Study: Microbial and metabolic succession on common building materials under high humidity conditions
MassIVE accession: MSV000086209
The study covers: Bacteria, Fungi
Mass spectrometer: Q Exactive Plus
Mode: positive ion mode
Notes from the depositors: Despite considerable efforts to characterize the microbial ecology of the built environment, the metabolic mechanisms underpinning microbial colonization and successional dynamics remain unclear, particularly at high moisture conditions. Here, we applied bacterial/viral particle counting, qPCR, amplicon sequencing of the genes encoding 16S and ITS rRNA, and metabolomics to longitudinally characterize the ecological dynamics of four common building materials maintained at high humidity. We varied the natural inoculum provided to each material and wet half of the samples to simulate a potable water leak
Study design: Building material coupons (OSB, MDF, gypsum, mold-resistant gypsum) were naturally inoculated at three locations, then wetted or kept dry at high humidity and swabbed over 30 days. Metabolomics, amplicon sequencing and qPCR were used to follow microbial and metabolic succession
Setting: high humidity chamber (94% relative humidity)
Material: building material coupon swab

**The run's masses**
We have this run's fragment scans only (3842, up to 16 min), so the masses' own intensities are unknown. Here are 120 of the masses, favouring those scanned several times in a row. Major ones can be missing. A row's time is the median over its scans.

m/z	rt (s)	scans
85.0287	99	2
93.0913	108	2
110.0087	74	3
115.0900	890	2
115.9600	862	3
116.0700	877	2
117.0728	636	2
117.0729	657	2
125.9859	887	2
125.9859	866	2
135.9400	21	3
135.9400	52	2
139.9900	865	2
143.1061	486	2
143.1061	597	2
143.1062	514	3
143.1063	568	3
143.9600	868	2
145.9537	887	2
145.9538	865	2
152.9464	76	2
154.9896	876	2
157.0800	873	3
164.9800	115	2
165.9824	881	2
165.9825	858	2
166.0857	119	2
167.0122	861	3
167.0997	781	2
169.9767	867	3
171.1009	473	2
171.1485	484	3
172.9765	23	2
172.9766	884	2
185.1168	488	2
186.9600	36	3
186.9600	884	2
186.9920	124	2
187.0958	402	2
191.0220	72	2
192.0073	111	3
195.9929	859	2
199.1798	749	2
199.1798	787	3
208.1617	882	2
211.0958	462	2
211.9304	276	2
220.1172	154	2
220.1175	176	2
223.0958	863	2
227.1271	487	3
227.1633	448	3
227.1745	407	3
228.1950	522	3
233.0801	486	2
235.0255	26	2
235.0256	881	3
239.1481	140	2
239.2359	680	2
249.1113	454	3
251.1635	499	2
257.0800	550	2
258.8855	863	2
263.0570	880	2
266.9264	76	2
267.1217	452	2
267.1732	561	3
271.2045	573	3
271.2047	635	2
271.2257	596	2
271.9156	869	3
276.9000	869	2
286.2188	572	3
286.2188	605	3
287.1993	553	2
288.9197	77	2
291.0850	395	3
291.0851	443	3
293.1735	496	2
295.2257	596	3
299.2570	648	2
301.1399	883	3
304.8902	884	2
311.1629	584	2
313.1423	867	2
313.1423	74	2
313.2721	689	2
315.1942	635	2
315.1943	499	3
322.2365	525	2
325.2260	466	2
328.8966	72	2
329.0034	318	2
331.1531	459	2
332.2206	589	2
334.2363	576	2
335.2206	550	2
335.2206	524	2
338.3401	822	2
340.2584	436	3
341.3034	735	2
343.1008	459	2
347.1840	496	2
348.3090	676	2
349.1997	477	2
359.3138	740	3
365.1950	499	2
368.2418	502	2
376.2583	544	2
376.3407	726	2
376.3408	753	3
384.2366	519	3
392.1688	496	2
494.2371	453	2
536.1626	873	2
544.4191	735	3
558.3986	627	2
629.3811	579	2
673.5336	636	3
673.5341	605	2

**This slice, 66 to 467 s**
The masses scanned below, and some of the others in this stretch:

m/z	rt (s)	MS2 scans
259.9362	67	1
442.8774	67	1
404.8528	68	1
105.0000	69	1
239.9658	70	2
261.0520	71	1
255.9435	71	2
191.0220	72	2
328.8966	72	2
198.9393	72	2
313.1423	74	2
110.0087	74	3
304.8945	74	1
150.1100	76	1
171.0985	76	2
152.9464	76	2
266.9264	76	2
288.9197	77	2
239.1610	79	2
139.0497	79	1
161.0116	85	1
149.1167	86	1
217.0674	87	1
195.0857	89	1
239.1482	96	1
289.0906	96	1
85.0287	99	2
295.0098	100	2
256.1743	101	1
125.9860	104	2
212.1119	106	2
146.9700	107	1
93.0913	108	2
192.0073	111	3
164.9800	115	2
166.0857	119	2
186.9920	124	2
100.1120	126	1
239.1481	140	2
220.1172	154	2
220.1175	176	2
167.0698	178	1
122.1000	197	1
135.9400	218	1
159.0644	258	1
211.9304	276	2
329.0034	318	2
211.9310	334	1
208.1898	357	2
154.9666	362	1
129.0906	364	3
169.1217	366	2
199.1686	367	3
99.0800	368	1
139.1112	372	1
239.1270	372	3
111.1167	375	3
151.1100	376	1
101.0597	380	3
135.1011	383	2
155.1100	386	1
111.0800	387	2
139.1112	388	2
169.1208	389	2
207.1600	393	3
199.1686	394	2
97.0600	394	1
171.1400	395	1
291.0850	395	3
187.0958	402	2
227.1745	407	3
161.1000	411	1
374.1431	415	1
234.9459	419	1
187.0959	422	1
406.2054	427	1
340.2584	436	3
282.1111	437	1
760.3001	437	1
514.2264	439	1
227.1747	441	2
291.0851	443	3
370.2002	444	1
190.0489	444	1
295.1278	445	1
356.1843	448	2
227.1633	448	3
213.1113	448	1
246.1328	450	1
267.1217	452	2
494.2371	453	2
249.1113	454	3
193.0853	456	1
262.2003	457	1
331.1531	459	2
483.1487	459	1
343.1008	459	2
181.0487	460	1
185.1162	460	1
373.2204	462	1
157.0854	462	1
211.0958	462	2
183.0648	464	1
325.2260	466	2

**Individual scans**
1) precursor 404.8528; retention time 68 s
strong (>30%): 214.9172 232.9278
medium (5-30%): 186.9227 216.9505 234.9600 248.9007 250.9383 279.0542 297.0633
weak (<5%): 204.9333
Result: Likely inorganic or metal-containing ion.

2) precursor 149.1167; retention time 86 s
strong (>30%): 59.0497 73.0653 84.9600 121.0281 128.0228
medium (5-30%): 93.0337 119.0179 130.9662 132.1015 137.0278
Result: Ion formula probably C7H17O3+.

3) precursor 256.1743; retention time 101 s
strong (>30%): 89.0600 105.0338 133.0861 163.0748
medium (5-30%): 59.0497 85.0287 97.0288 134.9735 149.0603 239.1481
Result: Likely formula C10H22O6 ([M+NH4]+, ion C10H26NO6+). Class: Organooxygen compounds.
Assigned peaks: 59.0497 = C3H7O+; 85.0287 = C4H5O2+; 89.0600 = C4H9O2+; 97.0288 = C5H5O2+; 105.0338 = C7H5O+; 133.0861 = C6H13O3+; 239.1481 = C10H23O6+ loss of NH3

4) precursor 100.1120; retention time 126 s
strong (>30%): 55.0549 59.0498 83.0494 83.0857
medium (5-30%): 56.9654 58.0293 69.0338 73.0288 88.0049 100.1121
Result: Ion formula C6H14N+; adduct and structure open.

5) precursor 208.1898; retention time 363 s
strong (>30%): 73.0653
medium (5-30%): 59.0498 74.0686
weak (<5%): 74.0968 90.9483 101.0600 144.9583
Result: Likely formula C10H22O3 ([M+NH4]+, ion C10H26NO3+).
Assigned peaks: 59.0498 = C3H7O+; 73.0653 = C4H9O+; 101.0600 = C5H9O2+

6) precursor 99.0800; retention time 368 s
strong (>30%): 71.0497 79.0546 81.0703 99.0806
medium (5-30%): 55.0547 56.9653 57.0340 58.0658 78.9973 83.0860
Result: Ion formula C6H11O+; adduct and structure open.
Assigned peaks: 55.0547 = C4H7+ loss of C2H4O; 57.0340 = C3H5O+ loss of C3H6; 71.0497 = C4H7O+ loss of C2H4; 81.0703 = C6H9+ loss of H2O; 99.0806 = precursor

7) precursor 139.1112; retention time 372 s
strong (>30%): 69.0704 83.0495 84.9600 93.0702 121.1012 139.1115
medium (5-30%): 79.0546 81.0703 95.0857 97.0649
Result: Ion formula C9H15O+; adduct and structure open.
Assigned peaks: 69.0704 = C5H9+ loss of C4H6O; 79.0546 = C6H7+ loss of C3H8O; 81.0703 = C6H9+ loss of C3H6O; 83.0495 = C5H7O+ loss of C4H8; 93.0702 = C7H9+ loss of C2H6O; 95.0857 = C7H11+ loss of C2H4O; 97.0649 = C6H9O+ loss of C3H6; 121.1012 = C9H13+ loss of H2O; 139.1115 = precursor

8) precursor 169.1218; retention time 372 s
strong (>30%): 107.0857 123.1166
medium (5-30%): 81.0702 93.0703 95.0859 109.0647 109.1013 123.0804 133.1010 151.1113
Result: Likely formula C10H16O2 ([M+H]+, ion C10H17O2+).
Assigned peaks: 81.0702 = C6H9+ loss of C4H8O2; 93.0703 = C7H9+ loss of C3H8O2; 95.0859 = C7H11+ loss of C3H6O2; 107.0857 = C8H11+ loss of C2H6O2; 109.0647 = C7H9O+ loss of C3H8O; 109.1013 = C8H13+ loss of C2H4O2; 123.0804 = C8H11O+ loss of C2H6O; 123.1166 = C9H15+ loss of CH2O2; 133.1010 = C10H13+ loss of 2 H2O; 151.1113 = C10H15O+ loss of H2O

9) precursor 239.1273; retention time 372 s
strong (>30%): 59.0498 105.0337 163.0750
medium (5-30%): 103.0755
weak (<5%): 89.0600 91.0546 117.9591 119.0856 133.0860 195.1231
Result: Likely formula C13H18O4 ([M+H]+, ion C13H19O4+).
Assigned peaks: 59.0498 = C3H7O+; 89.0600 = C4H9O2+; 91.0546 = C7H7+; 103.0755 = C5H11O2+; 105.0337 = C7H5O+; 163.0750 = C10H11O2+ loss of C3H8O2
Possible structures for C13H18O4 [M+H]+ (probability): 2-[2-(2-methoxyethoxy)ethoxy]-1-phenylethanone, COCCOCCOCC(=O)c1ccccc1: 0.14; 1-(2-hydroxypropoxy)propan-2-yl benzoate, CC(O)COCC(C)OC(=O)c1ccccc1: 0.09; other: 0.77

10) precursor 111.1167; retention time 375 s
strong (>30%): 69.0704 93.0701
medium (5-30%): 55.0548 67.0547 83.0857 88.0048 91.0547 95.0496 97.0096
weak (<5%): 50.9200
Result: Ion formula C8H15+; adduct and structure open.
Assigned peaks: 55.0548 = C4H7+ loss of C4H8; 67.0547 = C5H7+ loss of C3H8; 69.0704 = C5H9+ loss of C3H6; 83.0857 = C6H11+ loss of C2H4

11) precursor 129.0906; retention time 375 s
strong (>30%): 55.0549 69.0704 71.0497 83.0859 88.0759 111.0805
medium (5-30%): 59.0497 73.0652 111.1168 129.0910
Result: Likely formula C7H12O2 ([M+H]+, ion C7H13O2+).
Assigned peaks: 55.0549 = C4H7+ loss of C3H6O2; 59.0497 = C3H7O+ loss of C4H6O; 69.0704 = C5H9+ loss of C2H4O2; 71.0497 = C4H7O+ loss of C3H6O; 73.0652 = C4H9O+ loss of C3H4O; 83.0859 = C6H11+ loss of CH2O2; 111.0805 = C7H11O+ loss of H2O; 129.0910 = precursor

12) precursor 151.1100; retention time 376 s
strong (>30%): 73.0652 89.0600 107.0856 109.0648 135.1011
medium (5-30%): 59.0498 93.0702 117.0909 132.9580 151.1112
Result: Ion formula C10H15O+; adduct and structure open.
Assigned peaks: 59.0498 = C3H7O+ loss of C7H8; 73.0652 = C4H9O+ loss of C6H6; 93.0702 = C7H9+ loss of C3H6O; 107.0856 = C8H11+ loss of C2H4O; 109.0648 = C7H9O+ loss of C3H6; 151.1112 = precursor

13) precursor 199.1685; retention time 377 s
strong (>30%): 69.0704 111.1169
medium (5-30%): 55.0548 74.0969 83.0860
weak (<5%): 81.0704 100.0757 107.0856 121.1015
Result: Ion formula C12H23O2+; adduct and structure open.
Assigned peaks: 55.0548 = C4H7+; 69.0704 = C5H9+; 81.0704 = C6H9+; 83.0860 = C6H11+; 111.1169 = C8H15+ loss of C4H8O2; 121.1015 = C9H13+

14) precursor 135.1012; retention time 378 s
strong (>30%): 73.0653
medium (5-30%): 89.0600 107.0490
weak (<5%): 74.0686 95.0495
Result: Ion formula C6H15O3+; adduct and structure open. Class: Organooxygen compounds.
Assigned peaks: 73.0653 = C4H9O+ loss of C2H6O2; 89.0600 = C4H9O2+ loss of C2H6O

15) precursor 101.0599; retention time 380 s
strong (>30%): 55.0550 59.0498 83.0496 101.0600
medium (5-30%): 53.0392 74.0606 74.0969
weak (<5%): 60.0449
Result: Likely formula C5H8O2 ([M+H]+, ion C5H9O2+).
Assigned peaks: 53.0392 = C4H5+ loss of CH4O2; 55.0550 = C4H7+ loss of CH2O2; 59.0498 = C3H7O+ loss of C2H2O; 83.0496 = C5H7O+ loss of H2O; 101.0600 = precursor
Possible structures for C5H8O2 [M+H]+ (probability): Acetylacetone, CC(=O)CC(C)=O: 0.35; 4-Oxopentanal, CC(=O)CCC=O: 0.10; Glutaraldehyde, O=CCCCC=O: 0.09; other: 0.46

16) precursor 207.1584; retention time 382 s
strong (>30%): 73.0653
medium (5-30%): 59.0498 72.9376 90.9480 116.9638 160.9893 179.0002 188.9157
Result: Likely formula C10H22O4 ([M+H]+, ion C10H23O4+). Class: Organooxygen compounds.
Assigned peaks: 59.0498 = C3H7O+; 73.0653 = C4H9O+
Possible structures for C10H22O4 [M+H]+ (probability): COCC(C)OCC(C)OCC(C)O: 0.42; 2-[2-(2-methoxypropoxy)propoxy]propan-1-ol, COC(C)COC(C)COC(C)CO: 0.08; 1-[2-(2-methoxypropoxy)propoxy]propan-2-ol, COC(C)COC(C)COCC(C)O: 0.04; 1-[2-(1-methoxypropan-2-yloxy)propoxy]propan-2-ol, COCC(C)OC(C)COCC(C)O: 0.03; 1-[1-(2-methoxypropoxy)propan-2-yloxy]propan-2-ol, COC(C)COCC(C)OCC(C)O: 0.03; other: 0.40

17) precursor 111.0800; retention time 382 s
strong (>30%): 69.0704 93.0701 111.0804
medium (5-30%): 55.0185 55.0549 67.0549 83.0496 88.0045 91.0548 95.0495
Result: Ion formula C7H11O+; adduct and structure open.
Assigned peaks: 55.0185 = C3H3O+ loss of C4H8; 55.0549 = C4H7+ loss of C3H4O; 67.0549 = C5H7+ loss of C2H4O; 69.0704 = C5H9+ loss of C2H2O; 83.0496 = C5H7O+ loss of C2H4; 93.0701 = C7H9+ loss of H2O; 95.0495 = C6H7O+ loss of CH4; 111.0804 = precursor

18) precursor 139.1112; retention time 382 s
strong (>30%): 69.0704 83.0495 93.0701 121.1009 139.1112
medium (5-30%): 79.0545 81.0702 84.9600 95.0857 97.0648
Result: Ion formula C9H15O+; adduct and structure open.
Assigned peaks: 69.0704 = C5H9+ loss of C4H6O; 79.0545 = C6H7+ loss of C3H8O; 81.0702 = C6H9+ loss of C3H6O; 83.0495 = C5H7O+ loss of C4H8; 93.0701 = C7H9+ loss of C2H6O; 95.0857 = C7H11+ loss of C2H4O; 97.0648 = C6H9O+ loss of C3H6; 121.1009 = C9H13+ loss of H2O; 139.1112 = precursor

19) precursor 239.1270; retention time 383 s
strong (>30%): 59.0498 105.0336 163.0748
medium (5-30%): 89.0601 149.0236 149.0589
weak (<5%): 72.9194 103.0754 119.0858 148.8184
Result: Likely formula C13H18O4 ([M+H]+, ion C13H19O4+).
Assigned peaks: 59.0498 = C3H7O+; 89.0601 = C4H9O2+; 105.0336 = C7H5O+; 119.0858 = C9H11+; 149.0589 = C9H9O2+ loss of C4H10O2; 163.0748 = C10H11O2+ loss of C3H8O2
Possible structures for C13H18O4 [M+H]+ (probability): 2-[2-(2-methoxyethoxy)ethoxy]-1-phenylethanone, COCCOCCOCC(=O)c1ccccc1: 0.14; 1-(2-hydroxypropoxy)propan-2-yl benzoate, CC(O)COCC(C)OC(=O)c1ccccc1: 0.09; other: 0.77

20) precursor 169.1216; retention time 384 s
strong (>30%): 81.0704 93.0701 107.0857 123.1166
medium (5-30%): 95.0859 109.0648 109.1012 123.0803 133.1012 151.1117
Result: Likely formula C10H16O2 ([M+H]+, ion C10H17O2+).
Assigned peaks: 81.0704 = C6H9+ loss of C4H8O2; 93.0701 = C7H9+ loss of C3H8O2; 95.0859 = C7H11+ loss of C3H6O2; 107.0857 = C8H11+ loss of C2H6O2; 109.0648 = C7H9O+ loss of C3H8O; 109.1012 = C8H13+ loss of C2H4O2; 123.0803 = C8H11O+ loss of C2H6O; 123.1166 = C9H15+ loss of CH2O2; 133.1012 = C10H13+ loss of 2 H2O; 151.1117 = C10H15O+ loss of H2O

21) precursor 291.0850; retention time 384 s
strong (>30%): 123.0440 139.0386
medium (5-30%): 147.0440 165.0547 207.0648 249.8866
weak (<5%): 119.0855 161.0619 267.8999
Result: C15H14O6, seen as [M+H]+. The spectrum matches epicatechin, Oc1cc(O)c2c(c1)OC(c1ccc(O)c(O)c1)C(O)C2 (MSI level 2). The spectrum does not separate it from 3`,4,4`,5,7-Pentahydroxyflavan (Oc1cc(O)c2c(c1)OC(c1ccc(O)c(O)c1)CC2O).
Assigned peaks: 123.0440 = C7H7O2+; 139.0386 = C7H7O3+; 147.0440 = C9H7O2+; 165.0547 = C9H9O3+; 207.0648 = C11H11O4+ loss of C4H4O2

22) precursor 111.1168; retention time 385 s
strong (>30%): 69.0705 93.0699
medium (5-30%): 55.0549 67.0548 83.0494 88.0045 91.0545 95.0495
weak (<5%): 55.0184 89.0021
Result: Ion formula C8H15+; adduct and structure open.
Assigned peaks: 55.0549 = C4H7+ loss of C4H8; 67.0548 = C5H7+ loss of C3H8; 69.0705 = C5H9+ loss of C3H6

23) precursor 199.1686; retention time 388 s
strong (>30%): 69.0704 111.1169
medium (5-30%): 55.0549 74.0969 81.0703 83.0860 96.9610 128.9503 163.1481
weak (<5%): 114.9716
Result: Ion formula C12H23O2+; adduct and structure open.
Assigned peaks: 55.0549 = C4H7+; 69.0704 = C5H9+; 81.0703 = C6H9+; 83.0860 = C6H11+; 111.1169 = C8H15+ loss of C4H8O2; 163.1481 = C12H19+ loss of 2 H2O

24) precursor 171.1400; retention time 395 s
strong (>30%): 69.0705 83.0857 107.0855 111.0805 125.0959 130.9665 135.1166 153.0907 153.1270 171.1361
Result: Ion formula C10H19O2+; adduct and structure open.
Assigned peaks: 69.0705 = C5H9+; 83.0857 = C6H11+ loss of C4H8O2; 107.0855 = C8H11+; 111.0805 = C7H11O+ loss of C3H8O; 125.0959 = C8H13O+ loss of C2H6O; 135.1166 = C10H15+ loss of 2 H2O; 153.1270 = C10H17O+ loss of H2O; 171.1361 = precursor

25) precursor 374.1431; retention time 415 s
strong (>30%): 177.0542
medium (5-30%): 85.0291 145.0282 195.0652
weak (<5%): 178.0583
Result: Likely formula C16H20O9 ([M+NH4]+, ion C16H24NO9+). Class: Organooxygen compounds.
Assigned peaks: 85.0291 = C4H5O2+; 145.0282 = C9H5O2+; 177.0542 = C10H9O3+; 195.0652 = C10H11O4+
Possible structures for C16H20O9 [M+NH4]+ (probability): COc1cc(C=CC(=O)O)ccc1OC1OC(CO)C(O)C(O)C1O: 0.45; Feruloyl Hexoside, COc1cc(C=CC(=O)OC2OC(CO)C(O)C(O)C2O)ccc1O: 0.12; COc1ccc(C=CC(=O)O)cc1OC1OC(CO)C(O)C(O)C1O: 0.04; other: 0.39

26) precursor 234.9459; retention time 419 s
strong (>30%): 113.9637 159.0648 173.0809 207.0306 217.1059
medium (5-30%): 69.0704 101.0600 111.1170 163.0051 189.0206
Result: No confident formula. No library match.

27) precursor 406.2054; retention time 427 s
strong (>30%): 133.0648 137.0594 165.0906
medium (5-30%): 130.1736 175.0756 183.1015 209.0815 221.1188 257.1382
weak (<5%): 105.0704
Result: Likely formula C18H28O9 ([M+NH4]+, ion C18H32NO9+).
Assigned peaks: 105.0704 = C8H9+; 133.0648 = C9H9O+; 137.0594 = C8H9O2+; 165.0906 = C10H13O2+; 175.0756 = C11H11O2+; 183.1015 = C10H15O3+; 209.0815 = C11H13O4+; 257.1382 = C13H21O5+
Possible structures for C18H28O9 [M+NH4]+ (probability): COc1cc(CCCO)ccc1OC(CO)COC1OCC(O)C(O)C1O: 0.48; other: 0.52

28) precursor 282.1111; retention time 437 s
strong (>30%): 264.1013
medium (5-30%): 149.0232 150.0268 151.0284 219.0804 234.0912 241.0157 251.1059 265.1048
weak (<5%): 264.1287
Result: Likely formula C17H15NO3 ([M+H]+, ion C17H16NO3+).
Assigned peaks: 149.0232 = C8H5O3+; 219.0804 = C16H11O+ loss of CH5NO2; 234.0912 = C16H12NO+ loss of CH4O2; 264.1013 = C17H14NO2+ loss of H2O
Possible structures for C17H15NO3 [M+H]+ (probability): Noroliveroline, OC1c2ccccc2-c2c3c(cc4c2C1NCC4)OCO3: 0.22; ON1CCc2cc3c(c4c2C1Cc1ccccc1-4)OCO3 (in silico): 0.07; CC1(O)c2ccccc2C2NC(=O)OC2c2ccccc21: 0.06; OC(c1ccccc1)C1NC=Cc2cc3c(cc21)OCO3 (in silico): 0.03; other: 0.62

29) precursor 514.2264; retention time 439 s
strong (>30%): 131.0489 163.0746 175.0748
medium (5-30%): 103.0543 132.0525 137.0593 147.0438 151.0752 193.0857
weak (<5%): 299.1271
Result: Likely formula C24H32O11 ([M+NH4]+, ion C24H36NO11+). Class: Lignan glycosides.
Assigned peaks: 103.0543 = C8H7+; 131.0489 = C9H7O+; 137.0593 = C8H9O2+; 147.0438 = C9H7O2+; 151.0752 = C9H11O2+; 163.0746 = C10H11O2+; 175.0748 = C11H11O2+; 193.0857 = C11H13O3+

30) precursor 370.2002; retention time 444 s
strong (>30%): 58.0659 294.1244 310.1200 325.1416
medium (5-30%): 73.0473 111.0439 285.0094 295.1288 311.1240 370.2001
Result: Ion formula C22H28NO4+; adduct and structure open. Class: 6,6a-secoaporphines.
Assigned peaks: 58.0659 = C3H8N+; 111.0439 = C6H7O2+; 294.1244 = C19H18O3+•; 310.1200 = C19H18O4+•; 325.1416 = C20H21O4+ loss of C2H7N; 370.2001 = precursor
Possible structures (probability): COc1cc2ccc3c(CCN(C)C)cc(OC)c(OC)c3c2cc1OC as [M+H]+: 0.07; N-Methylglaucine, COc1cc2c(cc1OC)-c1c(OC)c(OC)cc3c1C(C2)[N+](C)(C)CC3 as [M]+: 0.06; O,O'-Dimethylmagnoflorine, COc1ccc2c(c1OC)-c1c(OC)c(OC)cc3c1C(C2)[N+](C)(C)CC3 as [M]+: 0.04; other: 0.83

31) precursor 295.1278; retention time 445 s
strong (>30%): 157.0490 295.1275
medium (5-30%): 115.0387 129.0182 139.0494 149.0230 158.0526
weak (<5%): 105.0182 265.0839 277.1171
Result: Level 4: C14H18N2O5 | [M+H]+.
Assigned peaks: 105.0182 = C3H5O4+; 115.0387 = C5H7O3+; 129.0182 = C5H5O4+; 139.0494 = C6H7N2O2+; 149.0230 = C8H5O3+; 157.0490 = C7H9O4+; 277.1171 = C14H17N2O4+ loss of H2O; 295.1275 = precursor

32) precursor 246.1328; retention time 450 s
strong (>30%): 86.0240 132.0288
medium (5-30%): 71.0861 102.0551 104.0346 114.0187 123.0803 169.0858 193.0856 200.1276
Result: Likely formula C11H19NO5 ([M+H]+, ion C11H20NO5+). Class: Carboxylic acids and derivatives.
Assigned peaks: 71.0861 = C5H11+; 86.0240 = C3H4NO2+; 102.0551 = C4H8NO2+; 104.0346 = C3H6NO3+; 114.0187 = C4H4NO3+; 123.0803 = C8H11O+; 132.0288 = C4H6NO4+; 169.0858 = C9H13O3+ loss of C2H7NO2; 193.0856 = C11H13O3+ loss of 2 H2O + NH3; 200.1276 = C10H18NO3+ loss of CH2O2
Possible structures for C11H19NO5 [M+H]+ (probability): CCCCCC(=O)CC(NCC(=O)O)C(=O)O (in silico): 0.11; other: 0.89

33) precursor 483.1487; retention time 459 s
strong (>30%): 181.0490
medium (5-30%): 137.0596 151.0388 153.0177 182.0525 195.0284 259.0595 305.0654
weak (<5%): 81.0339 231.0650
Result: Likely formula C22H26O12 ([M+H]+, ion C22H27O12+). Class: Tannins.
Assigned peaks: 81.0339 = C5H5O+; 137.0596 = C8H9O2+; 151.0388 = C8H7O3+; 153.0177 = C7H5O4+; 181.0490 = C9H9O4+; 195.0284 = C9H7O5+; 231.0650 = C13H11O4+; 259.0595 = C14H11O5+; 305.0654 = C15H13O7+
Possible structures for C22H26O12 [M+H]+ (probability): 4-Hydroxy-2-methoxyphenol 1-O-(6-O-syringoyl)glucoside, COc1cc(O)ccc1OC1OC(COC(=O)c2cc(OC)c(O)c(OC)c2)C(O)C(O)C1O: 0.10; COc1cc(OC2OC(COC(=O)c3cc(OC)c(O)c(OC)c3)C(O)C(O)C2O)ccc1O: 0.07; other: 0.83

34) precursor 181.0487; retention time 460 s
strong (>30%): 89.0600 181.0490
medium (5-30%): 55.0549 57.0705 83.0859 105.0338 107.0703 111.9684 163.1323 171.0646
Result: Ion formula probably C9H9O4+.

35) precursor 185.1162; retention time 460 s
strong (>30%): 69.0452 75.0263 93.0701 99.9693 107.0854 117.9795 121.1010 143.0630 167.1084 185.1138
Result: Likely formula C10H16O3 ([M+H]+, ion C10H17O3+). This scan alone may not settle the call.
Assigned peaks: 93.0701 = C7H9+ loss of C3H8O3; 107.0854 = C8H11+ loss of C2H6O3; 121.1010 = C9H13+ loss of CH2O2 + H2O

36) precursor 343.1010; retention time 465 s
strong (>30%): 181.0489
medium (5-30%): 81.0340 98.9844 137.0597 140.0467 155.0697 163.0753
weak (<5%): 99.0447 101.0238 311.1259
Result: Tentatively COc1cc(C(=O)OCC2OC(O)C(O)C(O)C2O)cc(OC)c1O or a related isomer (C15H20O10, [M+H-H2O]+).
Assigned peaks: 81.0340 = C5H5O+; 99.0447 = C5H7O2+; 101.0238 = C4H5O3+; 137.0597 = C8H9O2+; 155.0697 = C8H11O3+; 163.0753 = C10H11O2+; 181.0489 = C9H9O4+

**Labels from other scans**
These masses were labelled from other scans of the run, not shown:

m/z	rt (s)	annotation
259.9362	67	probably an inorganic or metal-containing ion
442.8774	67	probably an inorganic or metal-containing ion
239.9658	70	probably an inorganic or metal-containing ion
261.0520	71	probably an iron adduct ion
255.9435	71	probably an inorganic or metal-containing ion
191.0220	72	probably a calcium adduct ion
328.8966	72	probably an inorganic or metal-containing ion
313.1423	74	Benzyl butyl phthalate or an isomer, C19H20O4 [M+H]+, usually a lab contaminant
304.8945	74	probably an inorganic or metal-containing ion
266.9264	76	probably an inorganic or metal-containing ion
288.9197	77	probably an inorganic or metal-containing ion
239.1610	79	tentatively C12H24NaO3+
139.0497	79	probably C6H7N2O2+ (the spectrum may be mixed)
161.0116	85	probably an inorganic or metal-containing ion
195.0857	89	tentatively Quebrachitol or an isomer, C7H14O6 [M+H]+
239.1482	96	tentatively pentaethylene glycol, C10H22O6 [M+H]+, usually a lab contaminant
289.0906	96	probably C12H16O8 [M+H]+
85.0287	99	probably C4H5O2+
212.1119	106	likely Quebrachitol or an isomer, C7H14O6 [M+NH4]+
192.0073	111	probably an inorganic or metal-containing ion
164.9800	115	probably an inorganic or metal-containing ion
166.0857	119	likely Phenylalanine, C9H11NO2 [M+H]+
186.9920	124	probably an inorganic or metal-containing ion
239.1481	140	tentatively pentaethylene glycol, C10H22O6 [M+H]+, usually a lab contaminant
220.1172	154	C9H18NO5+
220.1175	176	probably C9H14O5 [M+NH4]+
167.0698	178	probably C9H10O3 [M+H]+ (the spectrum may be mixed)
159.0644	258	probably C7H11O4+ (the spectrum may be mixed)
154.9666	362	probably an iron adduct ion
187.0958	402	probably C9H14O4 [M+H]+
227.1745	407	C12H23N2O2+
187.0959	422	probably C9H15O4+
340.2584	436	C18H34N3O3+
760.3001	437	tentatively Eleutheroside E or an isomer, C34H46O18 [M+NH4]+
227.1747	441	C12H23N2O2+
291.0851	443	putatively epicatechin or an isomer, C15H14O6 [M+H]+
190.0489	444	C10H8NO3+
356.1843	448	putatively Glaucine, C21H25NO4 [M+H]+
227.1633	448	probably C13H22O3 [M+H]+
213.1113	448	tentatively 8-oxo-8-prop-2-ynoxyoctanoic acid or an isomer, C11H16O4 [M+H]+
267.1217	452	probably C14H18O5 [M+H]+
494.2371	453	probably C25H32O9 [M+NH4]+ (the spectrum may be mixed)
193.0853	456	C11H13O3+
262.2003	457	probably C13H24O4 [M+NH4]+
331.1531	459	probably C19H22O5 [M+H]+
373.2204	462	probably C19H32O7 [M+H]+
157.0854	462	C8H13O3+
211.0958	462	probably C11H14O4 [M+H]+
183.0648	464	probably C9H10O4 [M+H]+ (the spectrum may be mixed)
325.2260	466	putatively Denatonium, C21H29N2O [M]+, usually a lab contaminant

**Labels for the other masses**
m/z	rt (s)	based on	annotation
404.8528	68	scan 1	probably an inorganic or metal-containing ion
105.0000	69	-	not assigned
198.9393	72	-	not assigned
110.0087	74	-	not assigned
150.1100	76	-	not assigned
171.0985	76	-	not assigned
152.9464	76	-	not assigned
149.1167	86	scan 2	tentatively C7H17O3+
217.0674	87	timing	probably [M+Na]+ of the molecule that gives 195.0857 (tentatively Quebrachitol or an isomer)
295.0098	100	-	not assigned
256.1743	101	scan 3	probably C10H22O6 [M+NH4]+
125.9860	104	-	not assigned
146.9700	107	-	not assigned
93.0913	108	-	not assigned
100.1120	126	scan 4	probably C6H14N+
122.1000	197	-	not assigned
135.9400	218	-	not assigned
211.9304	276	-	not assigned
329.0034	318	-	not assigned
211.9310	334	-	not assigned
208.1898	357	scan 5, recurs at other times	probably C10H22O3 [M+NH4]+ (perhaps background, or a peak's tail)
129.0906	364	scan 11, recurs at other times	probably C7H12O2 [M+H]+ (perhaps background, or a peak's tail)
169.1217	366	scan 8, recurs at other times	probably C10H16O2 [M+H]+ (perhaps background, or a peak's tail)
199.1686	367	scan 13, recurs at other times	C12H23O2+ (perhaps background, or a peak's tail)
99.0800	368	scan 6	C6H11O+
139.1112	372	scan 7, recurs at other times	C9H15O+ (perhaps background, or a peak's tail)
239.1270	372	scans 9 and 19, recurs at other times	probably C13H18O4 [M+H]+ (perhaps background, or a peak's tail)
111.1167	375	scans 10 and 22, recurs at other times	C8H15+ (perhaps background, or a peak's tail)
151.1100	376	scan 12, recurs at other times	C10H15O+ (perhaps background, or a peak's tail)
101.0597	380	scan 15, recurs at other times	probably C5H8O2 [M+H]+ (perhaps background, or a peak's tail)
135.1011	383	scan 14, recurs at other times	C6H15O3+ (perhaps background, or a peak's tail)
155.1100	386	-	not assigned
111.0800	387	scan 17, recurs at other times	C7H11O+ (perhaps background, or a peak's tail)
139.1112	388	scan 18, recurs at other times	C9H15O+ (perhaps background, or a peak's tail)
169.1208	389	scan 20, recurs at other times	probably C10H16O2 [M+H]+ (perhaps background, or a peak's tail)
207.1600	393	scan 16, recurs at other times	probably C10H22O4 [M+H]+ (perhaps background, or a peak's tail)
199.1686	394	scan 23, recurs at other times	C12H23O2+ (perhaps background, or a peak's tail)
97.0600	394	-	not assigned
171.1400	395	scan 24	C10H19O2+
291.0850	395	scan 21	putatively epicatechin or an isomer, C15H14O6 [M+H]+
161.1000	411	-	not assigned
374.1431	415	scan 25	probably C16H20O9 [M+NH4]+
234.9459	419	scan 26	not assigned
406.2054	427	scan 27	probably C18H28O9 [M+NH4]+
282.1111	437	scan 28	probably C17H15NO3 [M+H]+
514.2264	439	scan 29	probably C24H32O11 [M+NH4]+
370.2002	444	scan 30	C22H28NO4+
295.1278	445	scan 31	probably C14H18N2O5 [M+H]+
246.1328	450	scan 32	probably C11H19NO5 [M+H]+
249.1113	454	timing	probably [M+H-H2O]+ of the molecule that gives 267.1217 (C14H18O5)
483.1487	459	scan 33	probably C22H26O12 [M+H]+
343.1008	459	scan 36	tentatively COc1cc(C(=O)OCC2OC(O)C(O)C(O)C2O)cc(OC)c1O or an isomer, C15H20O10 [M+H-H2O]+
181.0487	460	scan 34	tentatively C9H9O4+
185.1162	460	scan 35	probably C10H16O3 [M+H]+

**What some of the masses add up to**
- At 89 s, 2 masses probably come from one molecule, tentatively Quebrachitol or an isomer (C7H14O6): 195.0857 [M+H]+ and 217.0674 [M+Na]+.
- At 452 s, 2 masses probably come from one molecule, C14H18O5: 267.1217 [M+H]+ and 249.1113 [M+H-H2O]+.